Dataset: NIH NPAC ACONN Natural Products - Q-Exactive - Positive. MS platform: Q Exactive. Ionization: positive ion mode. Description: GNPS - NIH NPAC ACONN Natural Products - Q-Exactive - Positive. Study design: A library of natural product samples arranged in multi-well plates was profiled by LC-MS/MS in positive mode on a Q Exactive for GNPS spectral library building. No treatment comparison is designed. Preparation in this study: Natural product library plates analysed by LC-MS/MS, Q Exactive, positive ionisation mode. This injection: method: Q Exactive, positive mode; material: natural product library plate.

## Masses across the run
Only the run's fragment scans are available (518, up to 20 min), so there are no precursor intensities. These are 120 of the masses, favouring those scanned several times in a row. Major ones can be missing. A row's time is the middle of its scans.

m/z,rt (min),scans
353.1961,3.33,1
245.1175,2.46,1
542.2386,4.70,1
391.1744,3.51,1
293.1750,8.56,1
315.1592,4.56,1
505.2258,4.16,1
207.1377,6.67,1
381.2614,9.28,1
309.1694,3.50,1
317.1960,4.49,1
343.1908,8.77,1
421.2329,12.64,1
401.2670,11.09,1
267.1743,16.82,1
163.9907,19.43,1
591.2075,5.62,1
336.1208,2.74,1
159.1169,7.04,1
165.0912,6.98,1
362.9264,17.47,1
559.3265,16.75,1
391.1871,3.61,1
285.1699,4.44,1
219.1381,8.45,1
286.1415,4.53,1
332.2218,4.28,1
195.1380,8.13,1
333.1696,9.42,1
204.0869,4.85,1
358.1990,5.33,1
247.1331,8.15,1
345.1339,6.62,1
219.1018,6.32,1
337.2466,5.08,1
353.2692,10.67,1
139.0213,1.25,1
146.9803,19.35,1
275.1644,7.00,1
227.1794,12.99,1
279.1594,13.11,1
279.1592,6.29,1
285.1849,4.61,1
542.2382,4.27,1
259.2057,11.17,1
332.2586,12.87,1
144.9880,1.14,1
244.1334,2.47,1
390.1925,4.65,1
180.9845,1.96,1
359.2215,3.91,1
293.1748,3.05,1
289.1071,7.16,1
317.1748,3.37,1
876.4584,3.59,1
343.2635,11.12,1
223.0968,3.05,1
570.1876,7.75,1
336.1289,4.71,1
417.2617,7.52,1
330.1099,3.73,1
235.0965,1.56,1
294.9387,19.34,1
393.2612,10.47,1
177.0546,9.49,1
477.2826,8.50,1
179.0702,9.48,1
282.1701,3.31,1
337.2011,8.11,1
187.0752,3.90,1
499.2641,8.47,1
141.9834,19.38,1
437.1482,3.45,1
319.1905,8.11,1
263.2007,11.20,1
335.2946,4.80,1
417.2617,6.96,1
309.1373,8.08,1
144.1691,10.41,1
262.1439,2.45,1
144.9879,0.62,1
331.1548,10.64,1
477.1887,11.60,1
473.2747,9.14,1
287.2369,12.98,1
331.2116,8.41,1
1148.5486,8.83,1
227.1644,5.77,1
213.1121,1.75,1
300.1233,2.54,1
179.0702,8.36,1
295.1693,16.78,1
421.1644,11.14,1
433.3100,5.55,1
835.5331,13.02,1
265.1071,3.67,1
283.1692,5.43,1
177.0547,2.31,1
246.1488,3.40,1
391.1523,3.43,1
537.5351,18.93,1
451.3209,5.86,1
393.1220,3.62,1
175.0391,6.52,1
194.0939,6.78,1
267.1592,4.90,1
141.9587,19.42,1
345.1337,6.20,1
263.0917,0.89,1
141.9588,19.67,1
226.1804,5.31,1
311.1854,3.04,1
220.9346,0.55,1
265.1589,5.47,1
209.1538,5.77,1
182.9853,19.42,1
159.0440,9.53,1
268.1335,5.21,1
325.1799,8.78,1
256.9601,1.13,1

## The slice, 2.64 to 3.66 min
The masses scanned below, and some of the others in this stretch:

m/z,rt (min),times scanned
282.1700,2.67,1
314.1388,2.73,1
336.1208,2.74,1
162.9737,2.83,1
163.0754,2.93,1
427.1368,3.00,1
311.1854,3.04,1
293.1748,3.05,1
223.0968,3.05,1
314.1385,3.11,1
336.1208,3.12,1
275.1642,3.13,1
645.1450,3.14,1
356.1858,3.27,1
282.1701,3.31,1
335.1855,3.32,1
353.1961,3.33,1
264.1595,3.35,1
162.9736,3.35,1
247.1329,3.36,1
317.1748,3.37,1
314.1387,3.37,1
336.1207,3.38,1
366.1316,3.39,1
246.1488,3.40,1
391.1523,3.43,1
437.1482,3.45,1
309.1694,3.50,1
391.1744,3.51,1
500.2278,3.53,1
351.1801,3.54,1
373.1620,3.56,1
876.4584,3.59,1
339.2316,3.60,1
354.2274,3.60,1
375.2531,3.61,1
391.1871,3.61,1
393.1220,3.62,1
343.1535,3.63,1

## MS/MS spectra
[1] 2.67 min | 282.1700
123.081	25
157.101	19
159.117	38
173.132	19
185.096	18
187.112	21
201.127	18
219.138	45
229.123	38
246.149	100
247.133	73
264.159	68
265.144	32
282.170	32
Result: Putatively Cycloheximide (C15H23NO4, [M+H]+): CC1CC(C)CC(C(O)CC2CC(=O)NC(=O)C2)C1=O.
Peak formulas, by exact mass: 123.081: C8H11O+ | 157.101: C12H13+ | 159.117: C12H15+ | 173.132: C13H17+ | 185.096: C13H13O+ | 187.112: C13H15O+ | 201.127: C14H17O+ | 219.138: C14H19O2+ (CH5NO2 lost) | 229.123: C15H17O2+ (2 H2O + NH3 lost) | 246.149: C15H20NO2+ (2 H2O lost) | 247.133: C15H19O3+ (H2O + NH3 lost) | 264.159: C15H22NO3+ (H2O lost) | 265.144: C15H21O4+ (NH3 lost) | 282.170: C15H24NO4+ (precursor)

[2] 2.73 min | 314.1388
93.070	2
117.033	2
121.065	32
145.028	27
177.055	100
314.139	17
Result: Putatively feruloyltyramine (C18H19NO4, [M+H]+): COc1cc(C=CC(=O)NCCc2ccc(O)cc2)ccc1O.
Peak formulas, by exact mass: 93.070: C7H9+ | 117.033: C8H5O+ | 121.065: C8H9O+ (piece *CCc1ccc(O)cc1) | 145.028: C9H5O2+ | 177.055: C10H9O3+ feruloyl acylium | 314.139: C18H20NO4+ (precursor)

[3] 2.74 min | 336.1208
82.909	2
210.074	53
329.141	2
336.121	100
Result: Appears at about the same time as scan 2, and the two masses fit one molecule, C18H19NO4, as [M+H]+ there and [M+Na]+ here. So this ion is probably C18H19NNaO4+.
Peak formulas, by exact mass: 210.074: C8H13NNaO4+ | 336.121: C18H19NNaO4+ (precursor)

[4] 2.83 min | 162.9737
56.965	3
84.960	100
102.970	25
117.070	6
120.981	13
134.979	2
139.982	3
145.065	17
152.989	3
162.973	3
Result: Probably not a sample metabolite as such: calcium adduct ion, CaC3H7O3S+. (p = 0.65)

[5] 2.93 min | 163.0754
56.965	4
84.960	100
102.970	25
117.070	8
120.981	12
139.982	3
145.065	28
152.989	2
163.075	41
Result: Ion formula C10H11O2+; adduct and structure open. This ion alone may not settle the call. Much of the strong signal is not assigned to this ion.

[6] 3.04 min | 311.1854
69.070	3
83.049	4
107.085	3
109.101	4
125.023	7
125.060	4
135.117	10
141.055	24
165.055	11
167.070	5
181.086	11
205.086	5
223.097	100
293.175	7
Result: Ion formula C17H27O5+; adduct and structure open. (p = 0.99).
Peak formulas, by exact mass: 83.049: C5H7O+ | 109.101: C8H13+ | 125.023: C6H5O3+ | 135.117: C10H15+ | 141.055: C7H9O3+ | 165.055: C9H9O3+ | 167.070: C9H11O3+ | 181.086: C10H13O3+ | 223.097: C12H15O4+ (C5H12O lost) | 293.175: C17H25O4+ (H2O lost)

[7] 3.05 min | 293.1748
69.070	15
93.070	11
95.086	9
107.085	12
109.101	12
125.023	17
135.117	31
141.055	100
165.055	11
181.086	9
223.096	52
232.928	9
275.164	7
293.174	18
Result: Ion formula C17H25O4+; adduct and structure open. (p = 1.00).
Peak formulas, by exact mass: 69.070: C5H9+ | 93.070: C7H9+ | 95.086: C7H11+ | 107.085: C8H11+ | 109.101: C8H13+ | 125.023: C6H5O3+ | 135.117: C10H15+ | 141.055: C7H9O3+ | 165.055: C9H9O3+ | 181.086: C10H13O3+ | 223.096: C12H15O4+ (C5H10 lost) | 275.164: C17H23O3+ (H2O lost) | 293.174: C17H25O4+ (precursor)

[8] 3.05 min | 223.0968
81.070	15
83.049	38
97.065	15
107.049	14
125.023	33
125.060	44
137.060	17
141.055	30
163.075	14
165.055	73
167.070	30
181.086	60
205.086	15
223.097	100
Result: Ion formula C12H15O4+; adduct and structure open. (p = 1.00). Likely class: Pyrans.
Peak formulas, by exact mass: 81.070: C6H9+ | 83.049: C5H7O+ | 97.065: C6H9O+ | 107.049: C7H7O+ | 125.023: C6H5O3+ (C6H10O lost) | 125.060: C7H9O2+ (C5H6O2 lost) | 137.060: C8H9O2+ (C4H6O2 lost) | 141.055: C7H9O3+ (C5H6O lost) | 163.075: C10H11O2+ (C2H4O2 lost) | 165.055: C9H9O3+ (C3H6O lost) | 167.070: C9H11O3+ (C3H4O lost) | 181.086: C10H13O3+ (C2H2O lost) | 205.086: C12H13O3+ (H2O lost) | 223.097: C12H15O4+ (precursor)

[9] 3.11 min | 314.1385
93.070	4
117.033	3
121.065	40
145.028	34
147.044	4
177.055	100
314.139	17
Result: Putatively feruloyltyramine (C18H19NO4, [M+H]+): COc1cc(C=CC(=O)NCCc2ccc(O)cc2)ccc1O.
Peak formulas, by exact mass: 93.070: C7H9+ | 117.033: C8H5O+ | 121.065: C8H9O+ (piece *CCc1ccc(O)cc1) | 145.028: C9H5O2+ | 147.044: C9H7O2+ coumaroyl acylium | 177.055: C10H9O3+ feruloyl acylium | 314.139: C18H20NO4+ (precursor)

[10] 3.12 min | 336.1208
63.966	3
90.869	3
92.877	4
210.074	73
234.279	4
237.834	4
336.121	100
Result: Comes out with scan 9, and together they fit one molecule, C18H19NO4, as [M+H]+ there and [M+Na]+ here. [M+Na]+ of C18H19NO4, probably feruloyltyramine, COc1cc(C=CC(=O)NCCc2ccc(O)cc2)ccc1O. (p = 0.86). Likely class: Phenols. This ion alone may not settle the call.
Peak formulas, by exact mass: 210.074: C8H13NNaO4+ | 336.121: C18H19NNaO4+ (precursor)

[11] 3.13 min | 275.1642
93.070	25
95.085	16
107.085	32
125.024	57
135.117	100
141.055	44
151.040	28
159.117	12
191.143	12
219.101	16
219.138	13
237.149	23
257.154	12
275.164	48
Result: Ion formula C17H23O3+; adduct and structure open. (p = 0.98).
Peak formulas, by exact mass: 93.070: C7H9+ | 95.085: C7H11+ | 107.085: C8H11+ | 125.024: C6H5O3+ | 135.117: C10H15+ | 141.055: C7H9O3+ | 151.040: C8H7O3+ | 159.117: C12H15+ | 191.143: C13H19O+ (C4H4O2 lost) | 219.101: C13H15O3+ (C4H8 lost) | 219.138: C14H19O2+ (C3H4O lost) | 237.149: C14H21O3+ (C3H2 lost) | 257.154: C17H21O2+ (H2O lost) | 275.164: C17H23O3+ (precursor)

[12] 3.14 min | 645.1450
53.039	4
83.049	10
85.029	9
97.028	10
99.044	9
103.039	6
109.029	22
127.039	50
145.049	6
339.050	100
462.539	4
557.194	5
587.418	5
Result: Likely formula C30H28O16 ([M+H]+, ion C30H29O16+). (p = 0.99).
Structure candidates for C30H28O16 [M+H]+, most likely first: CC(O)(CC(=O)O)CC(=O)OCC1OC(Oc2cc3oc(=O)c(Oc4ccc5ccc(=O)oc5c4)cc3cc2O)C(O)C(O)C1O (44%) | something else (56%)
Peak formulas, by exact mass: 53.039: C4H5+ | 83.049: C5H7O+ | 85.029: C4H5O2+ | 97.028: C5H5O2+ | 99.044: C5H7O2+ | 103.039: C4H7O3+ | 109.029: C6H5O2+ | 127.039: C6H7O3+ | 145.049: C6H9O4+ | 339.050: C18H11O7+

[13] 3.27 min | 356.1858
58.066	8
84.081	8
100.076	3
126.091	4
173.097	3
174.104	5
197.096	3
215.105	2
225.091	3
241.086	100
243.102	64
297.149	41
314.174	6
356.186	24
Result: Ion formula C21H26NO4+; adduct and structure open. (p = 0.98).
Peak formulas, by exact mass: 58.066: C3H8N+ | 84.081: C5H10N+ | 126.091: C7H12NO+ | 241.086: C15H13O3+ | 243.102: C15H15O3+ | 297.149: C19H21O3+ (C2H5NO lost) | 314.174: C19H24NO3+ (C2H2O lost) | 356.186: C21H26NO4+ (precursor)

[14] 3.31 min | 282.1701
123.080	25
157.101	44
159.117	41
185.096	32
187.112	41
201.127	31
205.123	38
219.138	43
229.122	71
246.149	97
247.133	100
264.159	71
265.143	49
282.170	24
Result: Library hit: Cycloheximide; C15H23NO4; [M+H]+; C1C(=O)NC(=O)CC1CC(O)C1CC(C)CC(C)C1=O.
Peak formulas, by exact mass: 123.080: C8H11O+ | 157.101: C12H13+ | 159.117: C12H15+ | 185.096: C13H13O+ | 187.112: C13H15O+ | 201.127: C14H17O+ | 205.123: C13H17O2+ (C2H7NO2 lost) | 219.138: C14H19O2+ (CH5NO2 lost) | 229.122: C15H17O2+ (2 H2O + NH3 lost) | 246.149: C15H20NO2+ (2 H2O lost) | 247.133: C15H19O3+ (H2O + NH3 lost) | 264.159: C15H22NO3+ (H2O lost) | 265.143: C15H21O4+ (NH3 lost) | 282.170: C15H24NO4+ (precursor)

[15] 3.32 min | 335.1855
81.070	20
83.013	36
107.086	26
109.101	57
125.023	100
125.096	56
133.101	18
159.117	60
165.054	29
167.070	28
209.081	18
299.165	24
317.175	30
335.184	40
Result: Ion formula C19H27O5+; adduct and structure open. (p = 0.98).
Peak formulas, by exact mass: 81.070: C6H9+ | 83.013: C4H3O2+ | 107.086: C8H11+ | 109.101: C8H13+ | 125.023: C6H5O3+ | 125.096: C8H13O+ | 133.101: C10H13+ | 159.117: C12H15+ | 165.054: C9H9O3+ | 167.070: C9H11O3+ | 209.081: C11H13O4+ | 299.165: C19H23O3+ (2 H2O lost) | 317.175: C19H25O4+ (H2O lost) | 335.184: C19H27O5+ (precursor)

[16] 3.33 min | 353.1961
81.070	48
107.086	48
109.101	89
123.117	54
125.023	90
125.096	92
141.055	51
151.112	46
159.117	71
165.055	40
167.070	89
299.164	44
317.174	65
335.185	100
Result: Ion formula C19H29O6+; adduct and structure open. (p = 0.96).
Peak formulas, by exact mass: 81.070: C6H9+ | 107.086: C8H11+ | 109.101: C8H13+ | 123.117: C9H15+ | 125.023: C6H5O3+ | 125.096: C8H13O+ | 141.055: C7H9O3+ | 151.112: C10H15O+ | 159.117: C12H15+ | 165.055: C9H9O3+ | 167.070: C9H11O3+ | 299.164: C19H23O3+ (3 H2O lost) | 317.174: C19H25O4+ (2 H2O lost) | 335.185: C19H27O5+ (H2O lost)

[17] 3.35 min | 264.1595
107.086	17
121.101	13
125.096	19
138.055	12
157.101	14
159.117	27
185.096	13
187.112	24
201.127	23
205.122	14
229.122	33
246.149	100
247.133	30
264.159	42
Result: Elutes with scan 14, and together they fit one molecule, C15H23NO4, as [M+H]+ there and [M+H-H2O]+ here. So this ion is probably C15H22NO3+.
Peak formulas, by exact mass: 107.086: C8H11+ | 121.101: C9H13+ | 125.096: C8H13O+ | 138.055: C7H8NO2+ | 157.101: C12H13+ | 159.117: C12H15+ | 185.096: C13H13O+ | 187.112: C13H15O+ (C2H7NO2 lost) | 201.127: C14H17O+ (CH5NO2 lost) | 205.122: C13H17O2+ (C2H5NO lost) | 229.122: C15H17O2+ (H2O + NH3 lost) | 246.149: C15H20NO2+ (H2O lost) | 247.133: C15H19O3+ (NH3 lost) | 264.159: C15H22NO3+ (precursor)

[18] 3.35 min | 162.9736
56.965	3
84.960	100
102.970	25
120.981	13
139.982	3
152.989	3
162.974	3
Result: Probably not a sample metabolite as such: calcium adduct ion, CaC3H7O3S+. (p = 0.65)

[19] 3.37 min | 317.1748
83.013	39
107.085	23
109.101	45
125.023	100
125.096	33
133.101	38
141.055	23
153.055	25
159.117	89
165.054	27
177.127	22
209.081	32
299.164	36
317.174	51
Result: Ion formula C19H25O4+; adduct and structure open. (p = 0.99).
Peak formulas, by exact mass: 83.013: C4H3O2+ | 107.085: C8H11+ | 109.101: C8H13+ | 125.023: C6H5O3+ | 125.096: C8H13O+ | 133.101: C10H13+ | 141.055: C7H9O3+ | 153.055: C8H9O3+ | 159.117: C12H15+ | 165.054: C9H9O3+ | 177.127: C12H17O+ | 209.081: C11H13O4+ | 299.164: C19H23O3+ (H2O lost) | 317.174: C19H25O4+ (precursor)

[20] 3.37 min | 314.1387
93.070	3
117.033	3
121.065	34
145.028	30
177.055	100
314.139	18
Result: [M+H]+ of feruloyltyramine (C18H19NO4); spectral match. COc1cc(C=CC(=O)NCCc2ccc(O)cc2)ccc1O.
Peak formulas, by exact mass: 93.070: C7H9+ | 117.033: C8H5O+ | 121.065: C8H9O+ (piece *CCc1ccc(O)cc1) | 145.028: C9H5O2+ | 177.055: C10H9O3+ feruloyl acylium | 314.139: C18H20NO4+ (precursor)

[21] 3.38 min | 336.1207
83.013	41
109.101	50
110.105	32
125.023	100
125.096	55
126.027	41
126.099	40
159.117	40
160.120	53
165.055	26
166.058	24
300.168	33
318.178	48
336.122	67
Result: Appears at about the same time as scan 20, and together they fit one molecule, C18H19NO4, as [M+H]+ there and [M+Na]+ here. [M+Na]+ of C18H19NO4, probably feruloyltyramine, COc1cc(C=CC(=O)NCCc2ccc(O)cc2)ccc1O. This ion alone may not settle the call. (p = 0.86).
Peak formulas, by exact mass: 83.013: C4H3O2+ | 109.101: C8H13+ | 125.023: C6H5O3+ | 125.096: C8H13O+ | 159.117: C12H15+ | 165.055: C9H9O3+ | 336.122: C18H19NNaO4+ (precursor)

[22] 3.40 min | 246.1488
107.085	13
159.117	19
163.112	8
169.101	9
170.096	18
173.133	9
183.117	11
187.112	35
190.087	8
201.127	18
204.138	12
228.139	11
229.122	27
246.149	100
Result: Ion formula C15H20NO2+; adduct and structure open. (p = 0.99).
Peak formulas, by exact mass: 107.085: C8H11+ | 159.117: C12H15+ (C3H5NO2 lost) | 163.112: C11H15O+ (C4H5NO lost) | 169.101: C13H13+ (C2H7NO2 lost) | 170.096: C12H12N+ (C3H8O2 lost) | 173.133: C13H17+ (C2H3NO2 lost) | 183.117: C14H15+ (CH5NO2 lost) | 187.112: C13H15O+ (C2H5NO lost) | 190.087: C11H12NO2+ (C4H8 lost) | 201.127: C14H17O+ (CH3NO lost) | 204.138: C13H18NO+ (C2H2O lost) | 228.139: C15H18NO+ (H2O lost) | 229.122: C15H17O2+ (NH3 lost) | 246.149: C15H20NO2+ (precursor)

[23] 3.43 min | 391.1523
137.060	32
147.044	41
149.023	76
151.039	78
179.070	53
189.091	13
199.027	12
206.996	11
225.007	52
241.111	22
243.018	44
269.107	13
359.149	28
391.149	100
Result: Formula: undetermined. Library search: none.

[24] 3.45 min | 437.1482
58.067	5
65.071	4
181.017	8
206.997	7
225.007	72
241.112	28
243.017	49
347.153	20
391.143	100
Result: Precursor loses CH2O2 to 391.143. Ranked ion formulas (unconfirmed): C18H31O8P2+, score 0.17. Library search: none.

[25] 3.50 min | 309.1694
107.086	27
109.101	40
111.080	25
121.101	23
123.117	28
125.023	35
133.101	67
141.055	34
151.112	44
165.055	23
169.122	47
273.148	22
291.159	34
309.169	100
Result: Ion formula C17H25O5+; adduct and structure open. (p = 1.00).
Peak formulas, by exact mass: 107.086: C8H11+ | 109.101: C8H13+ | 111.080: C7H11O+ | 121.101: C9H13+ | 123.117: C9H15+ | 125.023: C6H5O3+ | 133.101: C10H13+ | 141.055: C7H9O3+ | 151.112: C10H15O+ | 165.055: C9H9O3+ | 169.122: C10H17O2+ | 273.148: C17H21O3+ (2 H2O lost) | 291.159: C17H23O4+ (H2O lost) | 309.169: C17H25O5+ (precursor)

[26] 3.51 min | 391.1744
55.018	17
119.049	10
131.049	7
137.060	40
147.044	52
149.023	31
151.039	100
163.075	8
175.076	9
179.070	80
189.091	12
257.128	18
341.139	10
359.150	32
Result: Ranked ion formulas (unconfirmed): C21H27O7+, score 0.47. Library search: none.

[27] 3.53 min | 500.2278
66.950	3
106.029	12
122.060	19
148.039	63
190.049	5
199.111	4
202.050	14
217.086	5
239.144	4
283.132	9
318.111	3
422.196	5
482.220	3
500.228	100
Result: Likely formula C27H33NO8 ([M+H]+, ion C27H34NO8+). (p = 0.95).
Structure candidates for C27H33NO8 [M+H]+, most likely first: 1,11-dideacetyl pyripyropene A, CC(=O)OC1CC2C(C)(CO)C(O)CCC2(C)C2C(O)c3c(cc(-c4cccnc4)oc3=O)OC12C (10%) | COC1OCC2(C)C(CCC3(C)C2CC(O)C2(C)Oc4cc(-c5cccnc5)oc(=O)c4C(O)C32)O1 (6%) | CC(=O)OCC1(C)C(O)CCC2(C)C1CC(O)C1(C)Oc3cc(-c4cccnc4)oc(=O)c3C(O)C21 (in silico) (6%) | something else (78%)
Peak formulas, by exact mass: 106.029: C6H4NO+ | 122.060: C7H8NO+ | 148.039: C8H6NO2+ | 190.049: C10H8NO3+ | 199.111: C14H15O+ | 202.050: C11H8NO3+ | 217.086: C13H13O3+ | 239.144: C17H19O+ | 283.132: C18H19O3+ | 422.196: C25H28NO5+ (C2H6O3 lost) | 500.228: C27H34NO8+ (precursor)

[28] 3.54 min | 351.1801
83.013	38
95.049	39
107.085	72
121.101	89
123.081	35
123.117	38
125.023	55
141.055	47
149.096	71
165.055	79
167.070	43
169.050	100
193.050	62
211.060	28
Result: Likely formula C19H26O6 ([M+H]+, ion C19H27O6+). (p = 0.70).
Peak formulas, by exact mass: 83.013: C4H3O2+ | 95.049: C6H7O+ | 107.085: C8H11+ | 121.101: C9H13+ | 123.081: C8H11O+ | 123.117: C9H15+ | 125.023: C6H5O3+ | 141.055: C7H9O3+ | 149.096: C10H13O+ | 165.055: C9H9O3+ | 167.070: C9H11O3+ | 169.050: C8H9O4+ | 193.050: C10H9O4+ | 211.060: C10H11O5+

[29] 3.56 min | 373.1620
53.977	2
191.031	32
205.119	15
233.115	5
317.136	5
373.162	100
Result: Elutes with scan 28, and the two masses fit one molecule, C19H26O6, as [M+H]+ there and [M+Na]+ here. The ion is then C19H26NaO6+.
Peak formulas, by exact mass: 191.031: C8H8NaO4+ | 205.119: C11H18NaO2+ | 233.115: C12H18NaO3+ | 317.136: C16H22NaO5+ (C3H4O lost) | 373.162: C19H26NaO6+ (precursor)

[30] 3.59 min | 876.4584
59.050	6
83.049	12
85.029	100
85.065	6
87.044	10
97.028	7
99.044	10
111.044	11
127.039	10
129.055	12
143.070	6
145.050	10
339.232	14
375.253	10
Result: [M+NH4]+, C42H66O18, COC1C(O)C(OC2CCC3(C)C(CCC4C3CCC3(C)C(C5=CC(=O)OC5)CCC43O)C2)OC(C)C1OC1OC(COC2OC(CO)C(O)C(O)C2O)C(O)C(O)C1O, Thevetin B [level 2] No standard was run, so an isomer is possible.
Peak formulas, by exact mass: 59.050: C3H7O+ | 83.049: C5H7O+ | 85.029: C4H5O2+ | 85.065: C5H9O+ | 87.044: C4H7O2+ | 97.028: C5H5O2+ | 99.044: C5H7O2+ | 111.044: C6H7O2+ | 127.039: C6H7O3+ | 129.055: C6H9O3+ | 143.070: C7H11O3+ | 145.050: C6H9O4+ | 339.232: C23H31O2+ | 375.253: C23H35O4+

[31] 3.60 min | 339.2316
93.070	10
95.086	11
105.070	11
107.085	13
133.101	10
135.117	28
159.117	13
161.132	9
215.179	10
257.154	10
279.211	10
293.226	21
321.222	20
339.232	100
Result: Ion formula C23H31O2+; adduct and structure open. (p = 0.98).
Peak formulas, by exact mass: 93.070: C7H9+ | 95.086: C7H11+ | 105.070: C8H9+ | 107.085: C8H11+ | 133.101: C10H13+ | 135.117: C10H15+ | 159.117: C12H15+ | 161.132: C12H17+ | 215.179: C16H23+ | 257.154: C17H21O2+ (C6H10 lost) | 279.211: C21H27+ (C2H4O2 lost) | 293.226: C22H29+ (CH2O2 lost) | 321.222: C23H29O+ (H2O lost) | 339.232: C23H31O2+ (precursor)

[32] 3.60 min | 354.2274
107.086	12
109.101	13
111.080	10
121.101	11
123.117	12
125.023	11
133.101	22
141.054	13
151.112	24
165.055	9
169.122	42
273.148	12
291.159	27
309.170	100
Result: Best ion formula, uncertain: C19H32NO5+. (p = 0.80).
Peak formulas, by exact mass: 107.086: C8H11+ | 109.101: C8H13+ | 111.080: C7H11O+ | 121.101: C9H13+ | 123.117: C9H15+ | 125.023: C6H5O3+ | 133.101: C10H13+ | 141.054: C7H9O3+ | 151.112: C10H15O+ | 165.055: C9H9O3+ | 169.122: C10H17O2+ | 273.148: C17H21O3+ | 291.159: C17H23O4+ | 309.170: C17H25O5+ (C2H7N lost)

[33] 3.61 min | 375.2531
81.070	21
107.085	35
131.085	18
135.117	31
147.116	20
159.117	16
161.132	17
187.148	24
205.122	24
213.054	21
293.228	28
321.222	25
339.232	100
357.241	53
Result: Tentative: Digitoxigenin (C23H34O4, [M+H]+), C12(C)CCC3C(CCC4CC(O)CCC43C)C1(O)CCC2C1=CC(=O)OC1, or a close isomer.
Peak formulas, by exact mass: 81.070: C6H9+ | 107.085: C8H11+ | 131.085: C10H11+ | 135.117: C10H15+ | 147.116: C11H15+ | 159.117: C12H15+ | 161.132: C12H17+ | 187.148: C14H19+ | 205.122: C13H17O2+ | 321.222: C23H29O+ (3 H2O lost) | 339.232: C23H31O2+ (2 H2O lost) | 357.241: C23H33O3+ (H2O lost)

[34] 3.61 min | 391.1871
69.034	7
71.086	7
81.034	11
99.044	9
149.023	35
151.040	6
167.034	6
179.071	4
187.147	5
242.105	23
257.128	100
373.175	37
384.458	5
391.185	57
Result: Likely formula C20H26N2O6 ([M+H]+, ion C20H27N2O6+). (p = 0.75).
Peak formulas, by exact mass: 69.034: C4H5O+ | 71.086: C5H11+ | 81.034: C5H5O+ | 99.044: C5H7O2+ | 149.023: C8H5O3+ | 151.040: C8H7O3+ | 167.034: C8H7O4+ | 179.071: C10H11O3+ | 187.147: C14H19+ | 242.105: C14H14N2O2+• | 257.128: C15H17N2O2+ | 373.175: C20H25N2O5+ (H2O lost) | 391.185: C20H27N2O6+ (precursor)

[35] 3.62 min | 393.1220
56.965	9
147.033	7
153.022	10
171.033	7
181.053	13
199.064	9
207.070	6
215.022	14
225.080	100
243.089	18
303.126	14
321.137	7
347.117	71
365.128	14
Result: Precursor loses CO to 365.128, CH2O2 to 347.117. Formula: undetermined. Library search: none.

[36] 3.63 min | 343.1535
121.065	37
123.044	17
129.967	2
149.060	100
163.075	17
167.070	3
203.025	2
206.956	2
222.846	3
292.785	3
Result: Best ion formula, uncertain: C20H23O5+. (p = 0.77).
Peak formulas, by exact mass: 121.065: C8H9O+ | 123.044: C7H7O2+ | 149.060: C9H9O2+ | 163.075: C10H11O2+

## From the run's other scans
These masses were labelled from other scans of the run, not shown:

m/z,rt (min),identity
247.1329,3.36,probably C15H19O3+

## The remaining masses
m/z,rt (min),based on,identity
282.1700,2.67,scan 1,"putatively Cycloheximide, C15H23NO4 [M+H]+"
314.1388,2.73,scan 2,"putatively feruloyltyramine, C18H19NO4 [M+H]+"
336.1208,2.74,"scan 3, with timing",probably [M+Na]+ of the molecule that gives 314.1388 (putatively feruloyltyramine)
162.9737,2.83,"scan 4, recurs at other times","probably a calcium adduct ion (perhaps background, or a peak's tail)"
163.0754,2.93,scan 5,probably C10H11O2+ (the spectrum may be mixed)
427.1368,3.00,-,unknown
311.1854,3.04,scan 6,C17H27O5+
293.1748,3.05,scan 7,C17H25O4+
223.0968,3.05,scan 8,C12H15O4+
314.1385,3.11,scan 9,"putatively feruloyltyramine, C18H19NO4 [M+H]+"
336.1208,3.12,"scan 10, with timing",probably [M+Na]+ of the molecule that gives 314.1385 (putatively feruloyltyramine)
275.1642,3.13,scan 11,C17H23O3+
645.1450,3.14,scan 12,probably C30H28O16 [M+H]+
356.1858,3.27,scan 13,C21H26NO4+
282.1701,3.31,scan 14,"putatively Cycloheximide, C15H23NO4 [M+H]+"
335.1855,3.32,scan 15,C19H27O5+
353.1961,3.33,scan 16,C19H29O6+
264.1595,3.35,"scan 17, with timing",probably [M+H-H2O]+ of the molecule that gives 282.1701 (putatively Cycloheximide)
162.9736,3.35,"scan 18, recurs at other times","probably a calcium adduct ion (perhaps background, or a peak's tail)"
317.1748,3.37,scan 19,C19H25O4+
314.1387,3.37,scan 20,"putatively feruloyltyramine, C18H19NO4 [M+H]+"
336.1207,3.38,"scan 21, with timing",probably [M+Na]+ of the molecule that gives 314.1387 (putatively feruloyltyramine)
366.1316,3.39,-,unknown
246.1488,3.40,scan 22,C15H20NO2+
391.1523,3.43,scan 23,unknown
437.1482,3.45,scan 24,unknown
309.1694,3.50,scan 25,C17H25O5+
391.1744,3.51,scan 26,unknown
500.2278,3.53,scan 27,probably C27H33NO8 [M+H]+
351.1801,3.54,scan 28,probably C19H26O6 [M+H]+
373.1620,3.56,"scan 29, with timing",probably [M+Na]+ of the molecule that gives 351.1801 (C19H26O6)
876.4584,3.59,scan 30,"putatively Thevetin B or an isomer, C42H66O18 [M+NH4]+"
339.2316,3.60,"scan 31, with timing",probably [M+H-2H2O]+ of the molecule that gives 375.2531 (tentatively Digitoxigenin or an isomer)
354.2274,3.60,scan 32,tentatively C19H32NO5+
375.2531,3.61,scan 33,"tentatively Digitoxigenin or an isomer, C23H34O4 [M+H]+"
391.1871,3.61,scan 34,probably C20H26N2O6 [M+H]+
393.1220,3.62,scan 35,unknown
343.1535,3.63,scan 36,tentatively C20H23O5+

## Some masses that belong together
- At 2.73 min, 2 masses probably come from one molecule, putatively feruloyltyramine (C18H19NO4): 314.1388 [M+H]+ and 336.1208 [M+Na]+.
- At 3.11 min, 2 masses probably come from one molecule, putatively feruloyltyramine (C18H19NO4): 314.1385 [M+H]+ and 336.1208 [M+Na]+.
- At 3.31 min, 2 masses probably come from one molecule, putatively Cycloheximide (C15H23NO4): 282.1701 [M+H]+ and 264.1595 [M+H-H2O]+.
- At 3.37 min, 2 masses probably come from one molecule, putatively feruloyltyramine (C18H19NO4): 314.1387 [M+H]+ and 336.1207 [M+Na]+.
- At 3.54 min, 2 masses probably come from one molecule, C19H26O6: 351.1801 [M+H]+ and 373.1620 [M+Na]+.
- At 3.61 min, 2 masses probably come from one molecule, tentatively Digitoxigenin or an isomer (C23H34O4): 375.2531 [M+H]+ and 339.2316 [M+H-2H2O]+.